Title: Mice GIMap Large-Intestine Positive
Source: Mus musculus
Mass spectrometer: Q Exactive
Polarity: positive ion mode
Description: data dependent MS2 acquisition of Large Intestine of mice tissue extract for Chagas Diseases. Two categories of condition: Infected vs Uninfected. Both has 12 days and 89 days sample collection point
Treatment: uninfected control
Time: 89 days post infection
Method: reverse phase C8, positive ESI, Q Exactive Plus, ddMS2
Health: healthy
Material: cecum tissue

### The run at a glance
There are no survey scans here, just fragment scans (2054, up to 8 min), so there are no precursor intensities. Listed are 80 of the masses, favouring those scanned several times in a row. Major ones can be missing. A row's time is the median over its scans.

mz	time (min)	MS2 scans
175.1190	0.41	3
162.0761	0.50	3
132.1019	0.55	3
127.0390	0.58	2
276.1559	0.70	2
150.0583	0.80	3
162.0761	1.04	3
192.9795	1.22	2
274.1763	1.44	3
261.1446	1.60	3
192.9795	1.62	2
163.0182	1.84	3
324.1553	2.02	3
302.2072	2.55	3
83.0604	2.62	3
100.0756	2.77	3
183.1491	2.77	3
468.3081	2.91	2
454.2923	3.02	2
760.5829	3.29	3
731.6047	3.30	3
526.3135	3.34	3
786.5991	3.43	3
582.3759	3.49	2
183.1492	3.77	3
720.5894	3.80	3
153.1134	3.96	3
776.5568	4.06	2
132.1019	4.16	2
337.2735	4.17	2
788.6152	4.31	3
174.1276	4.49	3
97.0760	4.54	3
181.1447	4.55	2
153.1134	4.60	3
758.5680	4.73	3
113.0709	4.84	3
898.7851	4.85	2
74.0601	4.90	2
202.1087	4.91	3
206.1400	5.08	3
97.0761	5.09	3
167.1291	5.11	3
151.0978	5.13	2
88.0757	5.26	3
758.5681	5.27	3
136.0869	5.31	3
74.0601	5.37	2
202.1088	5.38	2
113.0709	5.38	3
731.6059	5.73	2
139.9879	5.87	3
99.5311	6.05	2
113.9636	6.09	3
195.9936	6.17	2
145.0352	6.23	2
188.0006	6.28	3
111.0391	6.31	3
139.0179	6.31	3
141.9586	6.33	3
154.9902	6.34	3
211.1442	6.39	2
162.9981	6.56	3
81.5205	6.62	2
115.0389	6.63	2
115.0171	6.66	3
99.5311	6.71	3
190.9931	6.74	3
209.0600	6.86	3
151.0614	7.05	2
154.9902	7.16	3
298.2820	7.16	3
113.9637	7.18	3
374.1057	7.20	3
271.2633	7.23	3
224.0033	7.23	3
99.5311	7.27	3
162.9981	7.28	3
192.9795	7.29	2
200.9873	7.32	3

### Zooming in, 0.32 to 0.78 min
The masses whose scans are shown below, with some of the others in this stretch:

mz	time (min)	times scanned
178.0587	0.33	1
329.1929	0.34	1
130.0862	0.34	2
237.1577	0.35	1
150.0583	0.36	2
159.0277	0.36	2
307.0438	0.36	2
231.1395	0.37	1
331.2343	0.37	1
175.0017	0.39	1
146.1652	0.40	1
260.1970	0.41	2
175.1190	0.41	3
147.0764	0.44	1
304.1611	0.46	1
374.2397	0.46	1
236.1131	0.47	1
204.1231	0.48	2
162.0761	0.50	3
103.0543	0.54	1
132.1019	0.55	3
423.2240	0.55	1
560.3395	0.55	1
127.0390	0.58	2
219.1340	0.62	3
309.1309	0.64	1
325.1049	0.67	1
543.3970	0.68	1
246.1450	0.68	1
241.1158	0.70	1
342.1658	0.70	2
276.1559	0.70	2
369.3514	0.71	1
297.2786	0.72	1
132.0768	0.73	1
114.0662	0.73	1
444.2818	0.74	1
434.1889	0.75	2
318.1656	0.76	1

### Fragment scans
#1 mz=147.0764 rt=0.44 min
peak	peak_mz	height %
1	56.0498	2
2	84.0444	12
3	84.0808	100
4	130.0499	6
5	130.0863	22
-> Composition C5H11N2O3+; not identified further.

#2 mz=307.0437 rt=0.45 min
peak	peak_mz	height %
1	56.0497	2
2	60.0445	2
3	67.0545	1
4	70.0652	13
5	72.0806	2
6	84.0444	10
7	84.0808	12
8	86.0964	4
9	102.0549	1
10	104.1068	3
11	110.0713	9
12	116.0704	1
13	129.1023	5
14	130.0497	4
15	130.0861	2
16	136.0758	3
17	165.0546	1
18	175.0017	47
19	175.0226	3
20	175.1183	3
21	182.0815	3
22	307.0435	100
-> [M+K]+ of C10H12N4O5, probably Inosine, O=c1nc[nH]c2c1ncn2C1OC(CO)C(O)C1O. Another ion of the same compound would help confirm this. Estimated probability 0.73.
Peaks:
  60.0445 = C2H6NO+
  70.0652 = C4H8N+
  72.0806 = C4H10N+
  84.0444 = C4H6NO+
  84.0808 = C5H10N+
  110.0713 = C5H8N3+
  130.0497 = C5H8NO3+
  136.0758 = C8H10NO+
  175.0017 = C5H4KN4O+
  182.0815 = C9H12NO3+
  307.0435 = precursor

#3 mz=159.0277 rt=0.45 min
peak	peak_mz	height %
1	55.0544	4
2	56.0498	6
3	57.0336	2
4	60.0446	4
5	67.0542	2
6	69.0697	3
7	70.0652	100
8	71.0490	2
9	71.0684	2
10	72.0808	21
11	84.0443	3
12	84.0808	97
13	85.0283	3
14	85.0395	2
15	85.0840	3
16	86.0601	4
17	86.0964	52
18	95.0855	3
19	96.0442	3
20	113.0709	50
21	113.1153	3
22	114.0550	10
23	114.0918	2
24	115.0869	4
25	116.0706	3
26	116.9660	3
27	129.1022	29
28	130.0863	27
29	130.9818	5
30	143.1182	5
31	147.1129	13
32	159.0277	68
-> Not annotated.

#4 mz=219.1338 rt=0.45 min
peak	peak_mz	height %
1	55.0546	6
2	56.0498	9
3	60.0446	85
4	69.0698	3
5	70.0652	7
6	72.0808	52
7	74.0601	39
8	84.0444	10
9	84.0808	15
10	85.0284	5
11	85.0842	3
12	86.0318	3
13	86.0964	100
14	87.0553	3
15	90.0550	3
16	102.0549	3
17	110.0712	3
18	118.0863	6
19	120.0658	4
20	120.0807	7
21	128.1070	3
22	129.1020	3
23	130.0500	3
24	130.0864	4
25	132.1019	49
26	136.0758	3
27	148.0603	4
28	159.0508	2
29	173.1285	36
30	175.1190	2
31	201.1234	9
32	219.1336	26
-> Likely formula C9H18N2O4 ([M+H]+, ion C9H19N2O4+). Estimated probability 0.98. Likely class: Carboxylic acids and derivatives.
Peaks:
  55.0546 = C4H7+
  56.0498 = C3H6N+
  60.0446 = C2H6NO+
  70.0652 = C4H8N+
  72.0808 = C4H10N+
  74.0601 = C3H8NO+
  84.0444 = C4H6NO+
  84.0808 = C5H10N+
  85.0284 = C4H5O2+
  86.0964 = C5H12N+
  118.0863 = C5H12NO2+
  120.0658 = C4H10NO3+
  120.0807 = C8H10N+
  130.0864 = C6H12NO2+
  132.1019 = C6H14NO2+
  173.1285 = C8H17N2O2+
  201.1234 = C9H17N2O3+
  219.1336 = precursor

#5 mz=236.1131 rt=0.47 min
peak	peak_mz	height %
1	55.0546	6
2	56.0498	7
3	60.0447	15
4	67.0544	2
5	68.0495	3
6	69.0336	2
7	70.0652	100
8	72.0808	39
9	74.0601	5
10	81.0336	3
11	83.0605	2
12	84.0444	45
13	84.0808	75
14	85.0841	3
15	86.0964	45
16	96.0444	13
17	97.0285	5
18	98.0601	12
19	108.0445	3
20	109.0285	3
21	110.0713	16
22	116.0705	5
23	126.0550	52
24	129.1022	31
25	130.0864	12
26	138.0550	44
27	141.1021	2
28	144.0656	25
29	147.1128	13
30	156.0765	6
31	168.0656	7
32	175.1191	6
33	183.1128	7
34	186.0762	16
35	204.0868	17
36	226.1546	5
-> Tentatively Methyl 2-acetamido-2-deoxy-glucopyranoside, COC1OC(CO)C(O)C(O)C1NC(C)=O or a related isomer (C9H17NO6, [M+H]+). Estimated probability 0.68. Likely class: Organooxygen compounds.
Peaks:
  55.0546 = C4H7+
  56.0498 = C3H6N+
  60.0447 = C2H6NO+
  70.0652 = C4H8N+
  72.0808 = C4H10N+
  74.0601 = C3H8NO+
  84.0444 = C4H6NO+
  84.0808 = C5H10N+
  86.0964 = C5H12N+
  96.0444 = C5H6NO+
  97.0285 = C5H5O2+
  98.0601 = C5H8NO+
  116.0705 = C5H10NO2+
  126.0550 = C6H8NO2+
  130.0864 = C6H12NO2+
  138.0550 = C7H8NO2+
  144.0656 = C6H10NO3+
  168.0656 = C8H10NO3+
  186.0762 = C8H12NO4+
  204.0868 = C8H14NO5+
Possible structures for C9H17NO6 [M+H]+ (probability):
  Methyl 2-acetamido-2-deoxy-glucopyranoside, COC1OC(CO)C(O)C(O)C1NC(C)=O 20%
  COC1C(O)C(CO)OC(O)C1NC(C)=O 3%
  something else 77%

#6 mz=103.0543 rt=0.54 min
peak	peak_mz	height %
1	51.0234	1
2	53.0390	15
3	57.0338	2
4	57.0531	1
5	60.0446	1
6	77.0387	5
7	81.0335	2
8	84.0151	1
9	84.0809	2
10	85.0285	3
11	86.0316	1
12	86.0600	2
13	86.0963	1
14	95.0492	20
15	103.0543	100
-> Small ions: 77.0387 C6H5+, 51.0234 C4H3+.

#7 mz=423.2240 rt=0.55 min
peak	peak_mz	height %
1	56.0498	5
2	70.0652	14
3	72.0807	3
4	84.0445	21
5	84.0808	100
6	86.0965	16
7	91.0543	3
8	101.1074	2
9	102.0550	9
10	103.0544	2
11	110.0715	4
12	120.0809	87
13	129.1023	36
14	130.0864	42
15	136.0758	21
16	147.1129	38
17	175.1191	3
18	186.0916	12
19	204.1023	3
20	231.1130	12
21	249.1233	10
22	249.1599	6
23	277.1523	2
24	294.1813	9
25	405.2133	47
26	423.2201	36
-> Likely glutamylphenylalanyllysine, NCCCCC(NC(=O)C(Cc1ccccc1)NC(=O)C(N)CCC(=O)O)C(=O)O or a close isomer (C20H30N4O6, [M+H]+). Estimated probability 0.71. Likely class: Polypeptides.
Peaks:
  56.0498 = C3H6N+
  70.0652 = C4H8N+
  84.0445 = C4H6NO+
  84.0808 = C5H10N+
  86.0965 = C5H12N+
  102.0550 = C4H8NO2+
  120.0809 = C8H10N+
  129.1023 = C6H13N2O+
  130.0864 = C6H12NO2+
  136.0758 = C8H10NO+
  147.1129 = C6H15N2O2+
  186.0916 = C12H12NO+
  231.1130 = C13H15N2O2+
  249.1233 = C13H17N2O3+
  249.1599 = C14H21N2O2+
  294.1813 = C15H24N3O3+
  405.2133 = C20H29N4O5+
  423.2201 = precursor

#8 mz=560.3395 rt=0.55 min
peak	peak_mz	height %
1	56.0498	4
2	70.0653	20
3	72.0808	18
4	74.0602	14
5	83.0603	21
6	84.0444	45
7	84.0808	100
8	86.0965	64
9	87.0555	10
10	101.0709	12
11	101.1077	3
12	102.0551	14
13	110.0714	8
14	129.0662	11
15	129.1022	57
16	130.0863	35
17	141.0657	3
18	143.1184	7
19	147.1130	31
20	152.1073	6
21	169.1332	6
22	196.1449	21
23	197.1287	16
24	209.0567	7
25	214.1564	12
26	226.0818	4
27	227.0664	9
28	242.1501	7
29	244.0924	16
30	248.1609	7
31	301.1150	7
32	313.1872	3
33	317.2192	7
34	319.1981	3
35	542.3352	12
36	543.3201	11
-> Likely formula C24H45N7O8 ([M+H]+, ion C24H46N7O8+). Estimated probability 0.76.
Peaks:
  70.0653 = C4H8N+
  72.0808 = C4H10N+
  74.0602 = C3H8NO+
  83.0603 = C4H7N2+
  84.0444 = C4H6NO+
  84.0808 = C5H10N+
  86.0965 = C5H12N+
  87.0555 = C3H7N2O+
  101.0709 = C4H9N2O+
  102.0551 = C4H8NO2+
  110.0714 = C5H8N3+
  129.0662 = C5H9N2O2+
  129.1022 = C6H13N2O+
  130.0863 = C6H12NO2+
  143.1184 = C7H15N2O+
  147.1130 = C6H15N2O2+
  152.1073 = C9H14NO+
  169.1332 = C9H17N2O+
  196.1449 = C10H18N3O+
  197.1287 = C10H17N2O2+
  227.0664 = C9H11N2O5+
  242.1501 = C11H20N3O3+
  244.0924 = C9H14N3O5+
  301.1150 = C11H17N4O6+
  317.2192 = C14H29N4O4+

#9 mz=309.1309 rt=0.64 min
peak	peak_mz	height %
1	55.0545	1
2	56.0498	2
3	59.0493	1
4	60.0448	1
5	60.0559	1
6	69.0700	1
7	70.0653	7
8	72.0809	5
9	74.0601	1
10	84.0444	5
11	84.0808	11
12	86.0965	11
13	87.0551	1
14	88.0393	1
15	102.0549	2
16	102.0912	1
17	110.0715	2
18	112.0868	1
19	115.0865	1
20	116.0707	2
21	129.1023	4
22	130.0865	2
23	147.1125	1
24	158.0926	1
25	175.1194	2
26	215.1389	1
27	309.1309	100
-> Small ions: 158.0926 C6H12N3O2+, 147.1125 C6H15N2O2+, 130.0865 C6H12NO2+, 129.1023 C6H13N2O+, 116.0707 C5H10NO2+, 115.0865 C5H11N2O+, 112.0868 C5H10N3+, 110.0715 C5H8N3+, 102.0912 C5H12NO+, 102.0549 C4H8NO2+, 88.0393 C3H6NO2+, 87.0551 C3H7N2O+, 86.0965 C5H12N+, 84.0808 C5H10N+, 84.0444 C4H6NO+, 74.0601 C3H8NO+, 72.0809 C4H10N+, 70.0653 C4H8N+, 69.0700 C5H9+, 60.0448 C2H6NO+, 59.0493 C3H7O+, 56.0498 C3H6N+, 55.0545 C4H7+. Tentative formulas, best first: C12H17N6O4+ 0.32.

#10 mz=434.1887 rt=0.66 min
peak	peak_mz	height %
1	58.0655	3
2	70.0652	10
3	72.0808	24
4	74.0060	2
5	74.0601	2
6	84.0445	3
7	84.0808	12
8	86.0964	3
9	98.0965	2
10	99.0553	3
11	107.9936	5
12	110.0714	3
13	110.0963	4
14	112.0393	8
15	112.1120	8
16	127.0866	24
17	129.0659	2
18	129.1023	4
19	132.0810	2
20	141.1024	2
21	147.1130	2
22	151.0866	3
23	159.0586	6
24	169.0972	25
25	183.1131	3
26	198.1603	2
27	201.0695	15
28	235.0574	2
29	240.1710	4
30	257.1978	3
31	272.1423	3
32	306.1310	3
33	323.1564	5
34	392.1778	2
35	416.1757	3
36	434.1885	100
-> Likely formula C17H31N5O4S2 ([M+H]+, ion C17H32N5O4S2+). Estimated probability 0.84. Likely class: Carboxylic acids and derivatives.
Peaks:
  58.0655 = C3H8N+
  70.0652 = C4H8N+
  72.0808 = C4H10N+
  74.0060 = C2H4NS+
  74.0601 = C3H8NO+
  84.0445 = C4H6NO+
  84.0808 = C5H10N+
  86.0964 = C5H12N+
  98.0965 = C6H12N+
  99.0553 = C4H7N2O+
  107.9936 = C2H6NS2+
  110.0714 = C5H8N3+
  110.0963 = C7H12N+
  112.0393 = C5H6NO2+
  112.1120 = C7H14N+
  127.0866 = C6H11N2O+
  129.0659 = C5H9N2O2+
  129.1023 = C6H13N2O+
  132.0810 = C9H10N+
  141.1024 = C7H13N2O+
  147.1130 = C6H15N2O2+
  151.0866 = C8H11N2O+
  159.0586 = C6H11N2OS+
  169.0972 = C8H13N2O2+
  183.1131 = C9H15N2O2+
  198.1603 = C10H20N3O+
  240.1710 = C12H22N3O2+
  257.1978 = C12H25N4O2+
  272.1423 = C12H22N3O2S+
  306.1310 = C12H24N3O2S2+
  323.1564 = C12H27N4O2S2+
  392.1778 = C15H30N5O3S2+
  434.1885 = precursor

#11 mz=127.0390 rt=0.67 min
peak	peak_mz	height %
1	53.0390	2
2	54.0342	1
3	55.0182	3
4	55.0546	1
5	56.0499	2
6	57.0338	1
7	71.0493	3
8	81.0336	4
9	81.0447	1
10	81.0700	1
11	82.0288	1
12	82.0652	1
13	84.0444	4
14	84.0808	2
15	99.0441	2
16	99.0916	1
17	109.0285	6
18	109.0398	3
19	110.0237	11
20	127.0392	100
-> Neutral losses: H2O to 109.0285, CO to 99.0441, CH2O2 to 81.0336, C2H2O3 to 53.0390. Small ions: 109.0285 C6H5O2+, 99.0441 C5H7O2+, 82.0288 C4H4NO+, 81.0447 C4H5N2+, 81.0336 C5H5O+, 71.0493 C4H7O+, 57.0338 C3H5O+, 55.0182 C3H3O+, 54.0342 C3H4N+, 53.0390 C4H5+.

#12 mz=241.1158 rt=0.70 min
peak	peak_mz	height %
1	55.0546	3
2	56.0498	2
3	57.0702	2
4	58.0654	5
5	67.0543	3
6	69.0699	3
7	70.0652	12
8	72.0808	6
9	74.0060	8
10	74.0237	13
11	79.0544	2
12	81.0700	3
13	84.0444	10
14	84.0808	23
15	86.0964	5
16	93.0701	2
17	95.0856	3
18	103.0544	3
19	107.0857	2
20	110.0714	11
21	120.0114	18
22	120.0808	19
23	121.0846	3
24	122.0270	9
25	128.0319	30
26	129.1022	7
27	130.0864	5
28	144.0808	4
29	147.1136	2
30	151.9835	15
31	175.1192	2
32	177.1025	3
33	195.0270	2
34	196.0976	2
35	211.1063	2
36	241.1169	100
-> Likely formula C9H18N2O4 ([M+Na]+, ion C9H18N2NaO4+). Estimated probability 0.84. Likely class: Carboxylic acids and derivatives. This scan alone may not settle the call.
Peaks:
  55.0546 = C4H7+
  56.0498 = C3H6N+
  57.0702 = C4H9+
  58.0654 = C3H8N+
  67.0543 = C5H7+
  69.0699 = C5H9+
  70.0652 = C4H8N+
  72.0808 = C4H10N+
  74.0237 = C2H4NO2+
  79.0544 = C6H7+
  81.0700 = C6H9+
  84.0444 = C4H6NO+
  84.0808 = C5H10N+
  86.0964 = C5H12N+
  93.0701 = C7H9+
  95.0856 = C7H11+
  103.0544 = C8H7+
  107.0857 = C8H11+
  120.0808 = C8H10N+
  128.0319 = C3H7NNaO3+
  129.1022 = C6H13N2O+
  130.0864 = C6H12NO2+
  147.1136 = C6H15N2O2+
  211.1063 = C8H16N2NaO3+
  241.1169 = precursor

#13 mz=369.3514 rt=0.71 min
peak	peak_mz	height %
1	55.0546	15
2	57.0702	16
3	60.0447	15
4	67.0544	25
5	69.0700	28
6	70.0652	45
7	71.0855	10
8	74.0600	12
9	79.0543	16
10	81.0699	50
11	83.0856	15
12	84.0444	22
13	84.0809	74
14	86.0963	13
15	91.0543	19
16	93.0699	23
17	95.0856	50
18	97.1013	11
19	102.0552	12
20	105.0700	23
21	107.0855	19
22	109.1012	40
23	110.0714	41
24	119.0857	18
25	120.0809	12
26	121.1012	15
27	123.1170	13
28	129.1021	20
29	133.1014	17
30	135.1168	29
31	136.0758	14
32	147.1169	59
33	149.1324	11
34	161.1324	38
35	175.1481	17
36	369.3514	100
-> Small ions: 161.1324 C12H17+, 149.1324 C11H17+, 147.1169 C11H15+, 136.0758 C8H10NO+, 135.1168 C10H15+, 133.1014 C10H13+, 129.1021 C6H13N2O+, 123.1170 C9H15+, 121.1012 C9H13+, 120.0809 C8H10N+, 119.0857 C9H11+, 110.0714 C5H8N3+, 109.1012 C8H13+, 107.0855 C8H11+, 105.0700 C8H9+, 102.0552 C4H8NO2+, 97.1013 C7H13+, 95.0856 C7H11+, 93.0699 C7H9+, 91.0543 C7H7+, 86.0963 C5H12N+, 84.0809 C5H10N+, 84.0444 C4H6NO+, 83.0856 C6H11+, 81.0699 C6H9+, 79.0543 C6H7+, 74.0600 C3H8NO+, 71.0855 C5H11+, 70.0652 C4H8N+, 69.0700 C5H9+, 67.0544 C5H7+, 60.0447 C2H6NO+, 57.0702 C4H9+, 55.0546 C4H7+.

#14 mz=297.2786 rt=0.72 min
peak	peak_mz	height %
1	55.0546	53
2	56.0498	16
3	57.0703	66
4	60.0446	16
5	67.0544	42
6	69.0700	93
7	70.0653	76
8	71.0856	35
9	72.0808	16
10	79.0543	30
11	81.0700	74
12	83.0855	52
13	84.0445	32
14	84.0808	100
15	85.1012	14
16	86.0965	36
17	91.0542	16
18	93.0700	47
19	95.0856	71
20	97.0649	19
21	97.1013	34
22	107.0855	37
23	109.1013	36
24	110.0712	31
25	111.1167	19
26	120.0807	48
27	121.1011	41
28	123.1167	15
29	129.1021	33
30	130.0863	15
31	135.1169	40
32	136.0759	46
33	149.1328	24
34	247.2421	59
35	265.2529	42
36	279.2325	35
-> Neutral losses: CH4O to 265.2529. Small ions: 123.1167 C9H15+, 111.1167 C8H15+, 109.1013 C8H13+, 97.1013 C7H13+, 97.0649 C6H9O+, 95.0856 C7H11+, 93.0700 C7H9+, 91.0542 C7H7+, 86.0965 C5H12N+, 85.1012 C6H13+, 84.0808 C5H10N+, 84.0445 C4H6NO+, 83.0855 C6H11+, 81.0700 C6H9+, 79.0543 C6H7+, 72.0808 C4H10N+, 71.0856 C5H11+, 70.0653 C4H8N+, 69.0700 C5H9+, 67.0544 C5H7+, 60.0446 C2H6NO+, 57.0703 C4H9+, 56.0498 C3H6N+, 55.0546 C4H7+.

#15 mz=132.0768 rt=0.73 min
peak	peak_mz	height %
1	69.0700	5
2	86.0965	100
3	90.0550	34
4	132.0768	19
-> Composition C4H10N3O2+; not identified further. Some main peaks are unassigned, so the spectrum may be mixed.

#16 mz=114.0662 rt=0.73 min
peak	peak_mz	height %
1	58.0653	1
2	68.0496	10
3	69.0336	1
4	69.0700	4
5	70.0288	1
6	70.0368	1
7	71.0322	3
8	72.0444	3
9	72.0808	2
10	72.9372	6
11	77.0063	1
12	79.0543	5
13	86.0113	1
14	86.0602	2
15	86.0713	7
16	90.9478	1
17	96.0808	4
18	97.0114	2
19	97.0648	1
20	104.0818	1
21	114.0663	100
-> Composition C4H8N3O+; not identified further.

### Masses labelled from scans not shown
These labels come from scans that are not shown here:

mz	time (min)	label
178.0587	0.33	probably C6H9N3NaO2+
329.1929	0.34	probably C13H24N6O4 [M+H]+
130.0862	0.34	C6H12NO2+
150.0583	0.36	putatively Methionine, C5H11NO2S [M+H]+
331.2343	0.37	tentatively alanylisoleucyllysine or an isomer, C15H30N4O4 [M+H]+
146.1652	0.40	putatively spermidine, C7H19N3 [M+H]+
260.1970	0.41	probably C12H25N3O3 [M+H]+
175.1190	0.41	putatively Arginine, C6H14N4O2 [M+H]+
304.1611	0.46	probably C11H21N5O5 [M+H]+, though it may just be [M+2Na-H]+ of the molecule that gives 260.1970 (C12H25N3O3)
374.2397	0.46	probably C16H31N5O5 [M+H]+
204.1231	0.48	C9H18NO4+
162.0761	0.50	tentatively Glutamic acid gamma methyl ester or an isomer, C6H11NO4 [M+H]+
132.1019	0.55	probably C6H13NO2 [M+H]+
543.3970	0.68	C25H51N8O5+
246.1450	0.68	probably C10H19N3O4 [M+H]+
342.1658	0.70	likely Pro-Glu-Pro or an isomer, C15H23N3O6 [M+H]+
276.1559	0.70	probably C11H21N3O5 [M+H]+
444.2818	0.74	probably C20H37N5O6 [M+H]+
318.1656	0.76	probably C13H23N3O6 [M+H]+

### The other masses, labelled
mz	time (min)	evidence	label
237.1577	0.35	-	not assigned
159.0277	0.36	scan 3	not assigned
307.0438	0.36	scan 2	likely Inosine, C10H12N4O5 [M+K]+
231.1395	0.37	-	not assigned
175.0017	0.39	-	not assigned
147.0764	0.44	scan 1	probably C5H11N2O3+
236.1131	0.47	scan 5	tentatively Methyl 2-acetamido-2-deoxy-glucopyranoside or an isomer, C9H17NO6 [M+H]+
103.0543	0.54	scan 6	not assigned
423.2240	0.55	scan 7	likely glutamylphenylalanyllysine or an isomer, C20H30N4O6 [M+H]+
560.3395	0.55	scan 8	probably C24H45N7O8 [M+H]+
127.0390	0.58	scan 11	not assigned
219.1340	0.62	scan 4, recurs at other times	probably C9H18N2O4 [M+H]+ (perhaps background, or a peak's tail)
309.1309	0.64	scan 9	not assigned
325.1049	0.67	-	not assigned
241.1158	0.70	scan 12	probably C9H18N2O4 [M+Na]+
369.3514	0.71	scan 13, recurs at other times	not assigned (perhaps background, or a peak's tail)
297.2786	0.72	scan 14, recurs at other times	not assigned (perhaps background, or a peak's tail)
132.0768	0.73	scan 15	probably C4H10N3O2+ (the spectrum may be mixed)
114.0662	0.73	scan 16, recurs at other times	probably C4H8N3O+ (perhaps background, or a peak's tail)
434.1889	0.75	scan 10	probably C17H31N5O4S2 [M+H]+